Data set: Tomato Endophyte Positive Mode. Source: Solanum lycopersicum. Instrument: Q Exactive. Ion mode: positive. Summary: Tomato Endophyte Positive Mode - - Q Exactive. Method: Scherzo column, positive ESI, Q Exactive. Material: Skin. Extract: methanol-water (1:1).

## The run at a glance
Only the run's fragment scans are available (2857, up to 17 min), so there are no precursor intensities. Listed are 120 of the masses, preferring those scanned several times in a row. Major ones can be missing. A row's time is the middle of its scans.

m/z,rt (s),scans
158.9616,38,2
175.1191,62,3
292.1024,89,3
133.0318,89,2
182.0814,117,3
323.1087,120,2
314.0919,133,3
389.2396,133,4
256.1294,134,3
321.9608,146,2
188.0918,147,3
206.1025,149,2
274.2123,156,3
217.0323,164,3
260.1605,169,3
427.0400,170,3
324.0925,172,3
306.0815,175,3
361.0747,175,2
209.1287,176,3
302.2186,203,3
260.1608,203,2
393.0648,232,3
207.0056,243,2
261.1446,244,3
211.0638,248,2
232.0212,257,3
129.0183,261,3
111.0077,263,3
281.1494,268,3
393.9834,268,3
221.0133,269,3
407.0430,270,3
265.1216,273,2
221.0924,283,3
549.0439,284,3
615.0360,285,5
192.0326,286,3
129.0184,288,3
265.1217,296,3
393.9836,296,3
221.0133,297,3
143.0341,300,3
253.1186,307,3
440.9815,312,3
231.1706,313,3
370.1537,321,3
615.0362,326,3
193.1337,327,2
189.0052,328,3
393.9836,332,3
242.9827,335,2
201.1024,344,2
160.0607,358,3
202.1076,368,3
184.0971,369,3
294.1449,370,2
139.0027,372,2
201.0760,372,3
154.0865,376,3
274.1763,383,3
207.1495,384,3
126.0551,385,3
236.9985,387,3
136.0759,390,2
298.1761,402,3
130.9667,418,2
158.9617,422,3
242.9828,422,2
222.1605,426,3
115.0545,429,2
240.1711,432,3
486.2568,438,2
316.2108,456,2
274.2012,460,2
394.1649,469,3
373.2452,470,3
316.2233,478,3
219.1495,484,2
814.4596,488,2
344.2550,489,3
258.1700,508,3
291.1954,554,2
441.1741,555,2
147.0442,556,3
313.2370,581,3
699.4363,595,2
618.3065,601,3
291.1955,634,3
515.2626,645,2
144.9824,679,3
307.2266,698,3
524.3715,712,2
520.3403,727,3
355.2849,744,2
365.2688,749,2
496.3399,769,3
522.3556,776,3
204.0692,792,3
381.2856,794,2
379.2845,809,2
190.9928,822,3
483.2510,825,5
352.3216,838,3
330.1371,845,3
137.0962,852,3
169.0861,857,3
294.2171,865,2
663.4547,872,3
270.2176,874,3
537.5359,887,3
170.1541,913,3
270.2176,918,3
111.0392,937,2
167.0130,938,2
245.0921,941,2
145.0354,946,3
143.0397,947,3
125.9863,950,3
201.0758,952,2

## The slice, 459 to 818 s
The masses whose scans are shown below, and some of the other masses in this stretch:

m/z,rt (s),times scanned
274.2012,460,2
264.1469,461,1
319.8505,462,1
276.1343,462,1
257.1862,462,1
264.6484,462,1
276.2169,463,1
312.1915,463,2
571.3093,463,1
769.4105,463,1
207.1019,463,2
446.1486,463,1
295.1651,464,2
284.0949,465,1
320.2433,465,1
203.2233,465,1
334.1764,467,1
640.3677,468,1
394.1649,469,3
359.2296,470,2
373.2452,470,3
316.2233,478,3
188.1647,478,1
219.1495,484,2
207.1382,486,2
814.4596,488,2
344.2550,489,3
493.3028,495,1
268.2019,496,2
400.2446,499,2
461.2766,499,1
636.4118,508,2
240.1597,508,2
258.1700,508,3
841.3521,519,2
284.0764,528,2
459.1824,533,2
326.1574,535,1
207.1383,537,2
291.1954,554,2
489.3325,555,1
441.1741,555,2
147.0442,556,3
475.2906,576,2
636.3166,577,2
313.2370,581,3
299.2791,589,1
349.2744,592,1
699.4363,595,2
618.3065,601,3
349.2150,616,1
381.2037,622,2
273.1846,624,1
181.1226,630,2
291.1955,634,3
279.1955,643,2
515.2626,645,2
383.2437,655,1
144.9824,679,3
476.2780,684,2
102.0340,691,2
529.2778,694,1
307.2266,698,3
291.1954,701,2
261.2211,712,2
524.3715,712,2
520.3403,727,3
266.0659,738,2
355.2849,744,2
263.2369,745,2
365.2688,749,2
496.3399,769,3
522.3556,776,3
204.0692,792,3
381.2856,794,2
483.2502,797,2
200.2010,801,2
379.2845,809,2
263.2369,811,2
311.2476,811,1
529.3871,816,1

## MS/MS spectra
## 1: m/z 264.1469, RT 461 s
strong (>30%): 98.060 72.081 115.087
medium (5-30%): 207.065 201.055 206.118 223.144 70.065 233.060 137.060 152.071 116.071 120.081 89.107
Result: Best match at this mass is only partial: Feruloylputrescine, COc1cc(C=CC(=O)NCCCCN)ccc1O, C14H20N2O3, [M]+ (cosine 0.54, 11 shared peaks). No confident formula. Low-mass fragments fit 120.081 C8H10N+, 116.071 C5H10NO2+, 115.087 C5H11N2O+, 98.060 C5H8NO+, 89.107 C4H13N2+, 72.081 C4H10N+, 70.065 C4H8N+.

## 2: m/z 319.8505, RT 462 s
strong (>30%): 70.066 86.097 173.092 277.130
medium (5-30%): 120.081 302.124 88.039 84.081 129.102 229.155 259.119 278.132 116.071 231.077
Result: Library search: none. No confident formula. Low-mass fragments fit 116.071 C5H10NO2+, 88.039 C3H6NO2+, 86.097 C5H12N+, 84.081 C5H10N+, 70.066 C4H8N+.

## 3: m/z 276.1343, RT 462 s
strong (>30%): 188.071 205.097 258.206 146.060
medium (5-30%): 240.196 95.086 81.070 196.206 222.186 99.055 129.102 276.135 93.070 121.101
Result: [M+H]+ of C14H17N3O3; a weak lead is Alanyl-tryptophan, CC(N)C(=O)NC(Cc1c[nH]c2ccccc12)C(=O)O or something close to it.
Peaks: 276.135 = C14H18N3O3+ (precursor) | 205.097 = C11H13N2O2+ | 188.071 = C11H10NO2+ | 146.060 = C9H8NO+ | 129.102 = C6H13N2O+ | 121.101 = C9H13+ | 99.055 = C4H7N2O+ | 95.086 = C7H11+ | 93.070 = C7H9+ | 81.070 = C6H9+

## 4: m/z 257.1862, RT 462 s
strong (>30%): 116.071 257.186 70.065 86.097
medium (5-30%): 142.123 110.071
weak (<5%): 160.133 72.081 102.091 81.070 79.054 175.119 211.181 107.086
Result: Ion C13H25N2O3+, likely [M+H]+ of C13H24N2O3; structure open.
Peaks: 257.186 = C13H25N2O3+ (precursor) | 160.133 = C8H18NO2+ | 142.123 = C8H16NO+ | 116.071 = C5H10NO2+ | 86.097 = C5H12N+ | 72.081 = C4H10N+ | 70.065 = C4H8N+
Chance of each structure for C13H24N2O3 [M+H]+: NCCCCCCCC(=O)N1CCCC1C(=O)O (in silico) (22%) | something else (78%)

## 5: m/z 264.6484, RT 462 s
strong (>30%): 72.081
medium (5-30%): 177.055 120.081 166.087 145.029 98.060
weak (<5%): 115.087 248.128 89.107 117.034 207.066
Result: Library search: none. No confident formula.

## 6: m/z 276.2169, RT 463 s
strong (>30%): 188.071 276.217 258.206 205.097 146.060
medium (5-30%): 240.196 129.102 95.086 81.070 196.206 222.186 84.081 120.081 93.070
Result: Ion C14H30NO4+, likely [M+H]+ of C14H29NO4; structure open.

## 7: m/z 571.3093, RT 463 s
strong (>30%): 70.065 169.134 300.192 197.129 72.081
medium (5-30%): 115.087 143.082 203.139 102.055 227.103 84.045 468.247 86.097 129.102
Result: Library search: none. Formula candidates: C25H43N6O9+ 0.35. Low-mass fragments fit 169.134 C9H17N2O+, 143.082 C6H11N2O2+, 129.102 C6H13N2O+, 115.087 C5H11N2O+, 102.055 C4H8NO2+, 86.097 C5H12N+, 84.045 C4H6NO+, 72.081 C4H10N+, 70.065 C4H8N+.

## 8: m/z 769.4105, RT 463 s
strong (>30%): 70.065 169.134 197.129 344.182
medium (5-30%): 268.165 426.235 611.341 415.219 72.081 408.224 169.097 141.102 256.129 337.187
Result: Ion C34H57N8O12+, likely [M+H]+ of C34H56N8O12; structure open.
Peaks: 268.165 = C13H22N3O3+ | 256.129 = C11H18N3O4+ | 197.129 = C10H17N2O2+ | 169.134 = C9H17N2O+ | 169.097 = C8H13N2O2+ | 141.102 = C7H13N2O+ | 72.081 = C4H10N+ | 70.065 = C4H8N+

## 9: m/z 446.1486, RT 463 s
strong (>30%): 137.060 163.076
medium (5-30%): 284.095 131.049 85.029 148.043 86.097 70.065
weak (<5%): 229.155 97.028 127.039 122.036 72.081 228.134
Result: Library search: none. Formula candidates: C21H25N3O6P+ 0.13. Mass differences fit C6H10O5 to 284.095. Low-mass fragments fit 86.097 C5H12N+, 85.029 C4H5O2+, 70.065 C4H8N+.

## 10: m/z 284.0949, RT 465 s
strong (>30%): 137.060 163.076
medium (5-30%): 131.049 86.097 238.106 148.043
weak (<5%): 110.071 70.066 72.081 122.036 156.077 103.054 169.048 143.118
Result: Ion formula C13H18NO4S+; adduct and structure open.
Peaks: 163.076 = C10H11O2+ | 148.043 = C5H10NO2S+ | 137.060 = C8H9O2+ | 131.049 = C9H7O+ | 86.097 = C5H12N+

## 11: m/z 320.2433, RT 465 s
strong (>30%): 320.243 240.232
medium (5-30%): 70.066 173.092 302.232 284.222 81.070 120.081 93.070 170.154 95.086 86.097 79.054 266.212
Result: Ion C16H34NO5+, likely [M+H]+ of C16H33NO5; structure open.
Peaks: 320.243 = C16H34NO5+ (precursor) | 302.232 = C16H32NO4+ | 284.222 = C16H30NO3+ | 266.212 = C16H28NO2+ | 240.232 = C15H30NO+ | 170.154 = C10H20NO+ | 120.081 = C8H10N+ | 95.086 = C7H11+ | 93.070 = C7H9+ | 86.097 = C5H12N+ | 81.070 = C6H9+ | 79.054 = C6H7+ | 70.066 = C4H8N+

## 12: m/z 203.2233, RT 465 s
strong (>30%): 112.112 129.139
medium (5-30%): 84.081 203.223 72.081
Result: Spermine, NCCCNCCCCNCCCN; C10H26N4, [M+H]+. No standard was run. Much of the strong signal is not assigned to this ion.

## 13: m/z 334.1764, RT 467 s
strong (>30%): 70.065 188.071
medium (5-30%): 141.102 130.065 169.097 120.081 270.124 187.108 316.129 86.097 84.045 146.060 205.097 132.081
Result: [M+H]+ of C17H23N3O4; probably Pro-Ala-Phe, CC(NC(=O)C1CCCN1)C(=O)NC(Cc1ccccc1)C(=O)O or a near isomer.
Peaks: 270.124 = C15H16N3O2+ | 205.097 = C11H13N2O2+ | 188.071 = C11H10NO2+ | 187.108 = C8H15N2O3+ | 169.097 = C8H13N2O2+ | 146.060 = C9H8NO+ | 141.102 = C7H13N2O+ | 132.081 = C9H10N+ | 130.065 = C9H8N+ | 120.081 = C8H10N+ | 86.097 = C5H12N+ | 84.045 = C4H6NO+ | 70.065 = C4H8N+

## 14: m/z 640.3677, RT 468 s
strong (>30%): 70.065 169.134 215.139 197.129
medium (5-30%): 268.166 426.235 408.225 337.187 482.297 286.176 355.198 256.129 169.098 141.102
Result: Ion C29H50N7O9+, likely [M+H]+ of C29H49N7O9; structure open. Likely class: Polypeptides.
Peaks: 482.297 = C23H40N5O6+ | 426.235 = C19H32N5O6+ | 286.176 = C13H24N3O4+ | 268.166 = C13H22N3O3+ | 256.129 = C11H18N3O4+ | 215.139 = C10H19N2O3+ | 197.129 = C10H17N2O2+ | 169.134 = C9H17N2O+ | 169.098 = C8H13N2O2+ | 141.102 = C7H13N2O+ | 70.065 = C4H8N+

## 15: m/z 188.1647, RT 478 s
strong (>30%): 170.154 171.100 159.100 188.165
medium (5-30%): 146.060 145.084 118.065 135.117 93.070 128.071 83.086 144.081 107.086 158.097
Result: Ion C10H22NO2+, likely [M+H]+ of C10H21NO2; structure open.

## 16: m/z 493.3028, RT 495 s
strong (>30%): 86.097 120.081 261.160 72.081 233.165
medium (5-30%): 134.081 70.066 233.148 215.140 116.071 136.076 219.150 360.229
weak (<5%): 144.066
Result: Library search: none. Formula candidates: C25H41N4O6+ 0.62. The first would be C25H40N4O6 as [M+H]+. If C25H41N4O6+: assigned ions: 360.229 C20H30N3O3+, 261.160 C15H21N2O2+, 233.165 C14H21N2O+, 219.150 C13H19N2O+, 215.140 C10H19N2O3+, 144.066 C6H10NO3+, 136.076 C8H10NO+, 134.081 C5H12NO3+, 120.081 C8H10N+, 116.071 C5H10NO2+, 86.097 C5H12N+, 72.081 C4H10N+, 70.066 C4H8N+.

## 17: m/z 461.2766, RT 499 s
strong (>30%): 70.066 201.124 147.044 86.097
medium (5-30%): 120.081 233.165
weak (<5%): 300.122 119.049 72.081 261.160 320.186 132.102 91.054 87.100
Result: Ion C24H37N4O5+, likely [M+H]+ of C24H36N4O5; structure open.
Peaks: 233.165 = C14H21N2O+ | 201.124 = C9H17N2O3+ | 147.044 = C9H7O2+ | 120.081 = C8H10N+ | 86.097 = C5H12N+ | 70.066 = C4H8N+
Chance of each structure for C24H36N4O5 [M+H]+: CCC(C)C(NC(=O)C(N)Cc1ccccc1)C(=O)N1CCCC1C(=O)NC(C)(C)C(=O)O (in silico) (11%) | CC(C)CC(NC(=O)C(N)Cc1ccccc1)C(=O)N1CCCC1C(=O)NCCCC(=O)O (in silico) (4%) | something else (85%)

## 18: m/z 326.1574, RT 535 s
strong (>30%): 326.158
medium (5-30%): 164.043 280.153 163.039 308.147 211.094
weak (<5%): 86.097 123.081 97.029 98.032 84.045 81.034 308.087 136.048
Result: Ion C14H25NNaO6+, likely [M+Na]+ of C14H25NO6; structure open.
Peaks: 326.158 = C14H25NNaO6+ (precursor) | 308.147 = C14H23NNaO5+ | 280.153 = C13H23NNaO4+ | 211.094 = C9H16NaO4+ | 163.039 = C9H7O3+ | 123.081 = C8H11O+ | 97.029 = C5H5O2+ | 86.097 = C5H12N+ | 84.045 = C4H6NO+ | 81.034 = C5H5O+

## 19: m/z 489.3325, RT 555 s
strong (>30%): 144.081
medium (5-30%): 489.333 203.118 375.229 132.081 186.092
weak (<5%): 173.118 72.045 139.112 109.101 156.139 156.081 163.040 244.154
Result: Ion C28H45N2O5+, likely [M+H]+ of C28H44N2O5; structure open.
Peaks: 489.333 = C28H45N2O5+ (precursor) | 375.229 = C21H31N2O4+ | 203.118 = C12H15N2O+ | 186.092 = C12H12NO+ | 173.118 = C9H17O3+ | 144.081 = C10H10N+ | 132.081 = C9H10N+

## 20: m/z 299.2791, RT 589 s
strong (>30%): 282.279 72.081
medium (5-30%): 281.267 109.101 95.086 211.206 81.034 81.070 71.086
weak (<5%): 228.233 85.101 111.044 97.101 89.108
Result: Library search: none. No confident formula. Low-mass fragments fit 95.086 C7H11+, 81.070 C6H9+, 81.034 C5H5O+, 72.081 C4H10N+, 71.086 C5H11+.

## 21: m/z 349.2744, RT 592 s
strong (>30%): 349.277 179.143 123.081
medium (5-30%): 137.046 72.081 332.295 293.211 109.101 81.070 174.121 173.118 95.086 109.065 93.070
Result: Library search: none. No confident formula. Mass differences fit C4H8 to 293.211. Low-mass fragments fit 173.118 C9H17O3+, 137.046 C5H5N4O+, 123.081 C8H11O+, 109.101 C8H13+, 109.065 C7H9O+, 95.086 C7H11+, 93.070 C7H9+, 81.070 C6H9+, 72.081 C4H10N+.

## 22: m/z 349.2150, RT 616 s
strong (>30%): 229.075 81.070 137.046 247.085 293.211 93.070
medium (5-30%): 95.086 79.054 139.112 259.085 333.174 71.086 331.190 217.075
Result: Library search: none. No confident formula. Low-mass fragments fit 139.112 C9H15O+, 137.046 C5H5N4O+, 95.086 C7H11+, 93.070 C7H9+, 81.070 C6H9+, 79.054 C6H7+, 71.086 C5H11+.

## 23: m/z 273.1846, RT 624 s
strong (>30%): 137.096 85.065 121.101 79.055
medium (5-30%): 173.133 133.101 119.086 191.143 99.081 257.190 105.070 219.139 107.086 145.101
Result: Tentative composition C18H25O2+.
Peaks: 219.139 = C14H19O2+ | 191.143 = C13H19O+ | 173.133 = C13H17+ | 145.101 = C11H13+ | 137.096 = C9H13O+ | 133.101 = C10H13+ | 121.101 = C9H13+ | 119.086 = C9H11+ | 107.086 = C8H11+ | 105.070 = C8H9+ | 99.081 = C6H11O+ | 85.065 = C5H9O+ | 79.055 = C6H7+

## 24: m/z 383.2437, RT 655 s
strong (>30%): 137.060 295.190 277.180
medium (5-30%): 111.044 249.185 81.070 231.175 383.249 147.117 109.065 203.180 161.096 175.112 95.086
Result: Ion C21H35O6+, likely [M+H]+ of C21H34O6; structure open.
Peaks: 295.190 = C17H27O4+ | 277.180 = C17H25O3+ | 249.185 = C16H25O2+ | 231.175 = C16H23O+ | 203.180 = C15H23+ | 175.112 = C12H15O+ | 161.096 = C11H13O+ | 147.117 = C11H15+ | 137.060 = C8H9O2+ | 111.044 = C6H7O2+ | 109.065 = C7H9O+ | 95.086 = C7H11+ | 81.070 = C6H9+

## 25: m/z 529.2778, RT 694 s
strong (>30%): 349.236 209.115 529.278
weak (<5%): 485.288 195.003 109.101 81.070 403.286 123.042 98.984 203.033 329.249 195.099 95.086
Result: Ion C28H42NaO8+, likely [M+Na]+ of C28H42O8; structure open.
Peaks: 529.278 = C28H42NaO8+ (precursor) | 485.288 = C27H42NaO6+ | 349.236 = C19H34NaO4+ | 209.115 = C10H18NaO3+

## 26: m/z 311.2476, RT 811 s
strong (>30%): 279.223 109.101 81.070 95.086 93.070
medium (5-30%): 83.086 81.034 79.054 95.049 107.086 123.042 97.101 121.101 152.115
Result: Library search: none. No confident formula. Mass differences fit CH4O to 279.223. Low-mass fragments fit 121.101 C9H13+, 109.101 C8H13+, 107.086 C8H11+, 97.101 C7H13+, 95.086 C7H11+, 95.049 C6H7O+, 93.070 C7H9+, 83.086 C6H11+, 81.070 C6H9+, 81.034 C5H5O+, 79.054 C6H7+.

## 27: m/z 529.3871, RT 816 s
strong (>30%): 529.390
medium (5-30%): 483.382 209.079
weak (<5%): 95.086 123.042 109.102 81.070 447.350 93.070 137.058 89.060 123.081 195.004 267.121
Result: Tentative composition C31H54NaO5+.
Peaks: 529.390 = C31H54NaO5+ (precursor) | 483.382 = C30H52NaO3+ | 267.121 = C12H20NaO5+ | 209.079 = C9H14NaO4+ | 137.058 = C6H10NaO2+ | 123.081 = C8H11O+ | 123.042 = C5H8NaO2+ | 109.102 = C8H13+ | 95.086 = C7H11+ | 93.070 = C7H9+ | 81.070 = C6H9+
Chance of each structure for C31H54O5 [M+Na]+: CC(C)(CO)CCCCC1CCCC(CCCC2CCCC(CCCCC(C)(C)OC=O)C2=O)C1=O (4%) | CC(C)(O)CCCC(C)(O)C1CCC2(C)C1C(O)CC1C3(C)CCC(OC=O)C(C)(C)C3CCC12C (3%) | CC(C)(O)CCCC(C)(O)C1CCC2(C)C1C(OC=O)CC1C3(C)CCC(O)C(C)(C)C3CCC12C (3%) | something else (90%)

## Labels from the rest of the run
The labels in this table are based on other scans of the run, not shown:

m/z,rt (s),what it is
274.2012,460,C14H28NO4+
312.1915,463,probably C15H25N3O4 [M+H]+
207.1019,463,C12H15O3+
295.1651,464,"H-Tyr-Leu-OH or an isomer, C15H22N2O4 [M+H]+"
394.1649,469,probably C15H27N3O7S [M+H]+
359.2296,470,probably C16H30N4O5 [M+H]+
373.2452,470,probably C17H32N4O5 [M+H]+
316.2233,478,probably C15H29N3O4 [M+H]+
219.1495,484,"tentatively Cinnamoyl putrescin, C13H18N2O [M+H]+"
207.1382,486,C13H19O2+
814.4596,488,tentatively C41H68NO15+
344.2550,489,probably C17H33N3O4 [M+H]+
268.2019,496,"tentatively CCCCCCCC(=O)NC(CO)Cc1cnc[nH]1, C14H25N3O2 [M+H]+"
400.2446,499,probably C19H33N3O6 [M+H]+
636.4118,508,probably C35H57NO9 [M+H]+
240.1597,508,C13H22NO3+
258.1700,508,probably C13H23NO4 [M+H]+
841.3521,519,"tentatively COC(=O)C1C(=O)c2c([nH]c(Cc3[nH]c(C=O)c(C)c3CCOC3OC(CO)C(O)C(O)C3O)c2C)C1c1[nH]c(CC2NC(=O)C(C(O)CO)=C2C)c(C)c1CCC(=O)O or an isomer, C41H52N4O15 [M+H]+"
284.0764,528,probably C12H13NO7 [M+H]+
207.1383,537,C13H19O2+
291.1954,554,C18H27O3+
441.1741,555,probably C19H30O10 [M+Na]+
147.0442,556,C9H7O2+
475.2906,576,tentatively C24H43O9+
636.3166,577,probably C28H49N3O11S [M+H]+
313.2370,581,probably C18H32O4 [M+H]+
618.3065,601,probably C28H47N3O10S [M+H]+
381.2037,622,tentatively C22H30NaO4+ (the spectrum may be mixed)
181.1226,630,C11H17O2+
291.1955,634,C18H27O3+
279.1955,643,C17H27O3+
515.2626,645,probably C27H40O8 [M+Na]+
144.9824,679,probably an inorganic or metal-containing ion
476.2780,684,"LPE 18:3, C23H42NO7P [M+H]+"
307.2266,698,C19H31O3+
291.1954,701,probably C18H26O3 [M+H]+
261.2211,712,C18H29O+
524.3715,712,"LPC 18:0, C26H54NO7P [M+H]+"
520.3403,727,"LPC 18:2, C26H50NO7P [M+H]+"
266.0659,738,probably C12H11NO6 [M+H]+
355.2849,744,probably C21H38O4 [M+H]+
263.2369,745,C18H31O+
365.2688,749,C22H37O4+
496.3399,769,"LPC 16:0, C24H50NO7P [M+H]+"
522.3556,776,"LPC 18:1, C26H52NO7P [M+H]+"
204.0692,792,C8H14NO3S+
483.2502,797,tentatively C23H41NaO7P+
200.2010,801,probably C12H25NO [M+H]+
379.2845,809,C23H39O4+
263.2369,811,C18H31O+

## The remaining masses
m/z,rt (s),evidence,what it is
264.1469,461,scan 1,unknown
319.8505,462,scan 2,unknown
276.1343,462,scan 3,"tentatively Alanyl-tryptophan or an isomer, C14H17N3O3 [M+H]+"
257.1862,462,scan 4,probably C13H24N2O3 [M+H]+
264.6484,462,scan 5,unknown
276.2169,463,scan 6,probably C14H29NO4 [M+H]+
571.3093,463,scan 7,unknown
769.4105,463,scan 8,probably C34H56N8O12 [M+H]+
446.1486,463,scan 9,unknown
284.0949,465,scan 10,C13H18NO4S+
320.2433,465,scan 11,probably C16H33NO5 [M+H]+
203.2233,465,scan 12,"likely Spermine, C10H26N4 [M+H]+ (the spectrum may be mixed)"
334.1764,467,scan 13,"likely Pro-Ala-Phe or an isomer, C17H23N3O4 [M+H]+"
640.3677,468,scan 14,probably C29H49N7O9 [M+H]+
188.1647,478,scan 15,probably C10H21NO2 [M+H]+
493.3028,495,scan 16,unknown
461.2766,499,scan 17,probably C24H36N4O5 [M+H]+
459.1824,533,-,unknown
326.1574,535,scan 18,probably C14H25NO6 [M+Na]+
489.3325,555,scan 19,probably C28H44N2O5 [M+H]+
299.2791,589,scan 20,unknown
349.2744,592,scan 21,unknown
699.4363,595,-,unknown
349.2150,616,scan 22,unknown
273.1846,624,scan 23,tentatively C18H25O2+
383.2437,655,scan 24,probably C21H34O6 [M+H]+
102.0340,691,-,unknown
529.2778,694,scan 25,probably C28H42O8 [M+Na]+
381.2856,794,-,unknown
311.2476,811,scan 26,unknown
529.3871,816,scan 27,tentatively C31H54NaO5+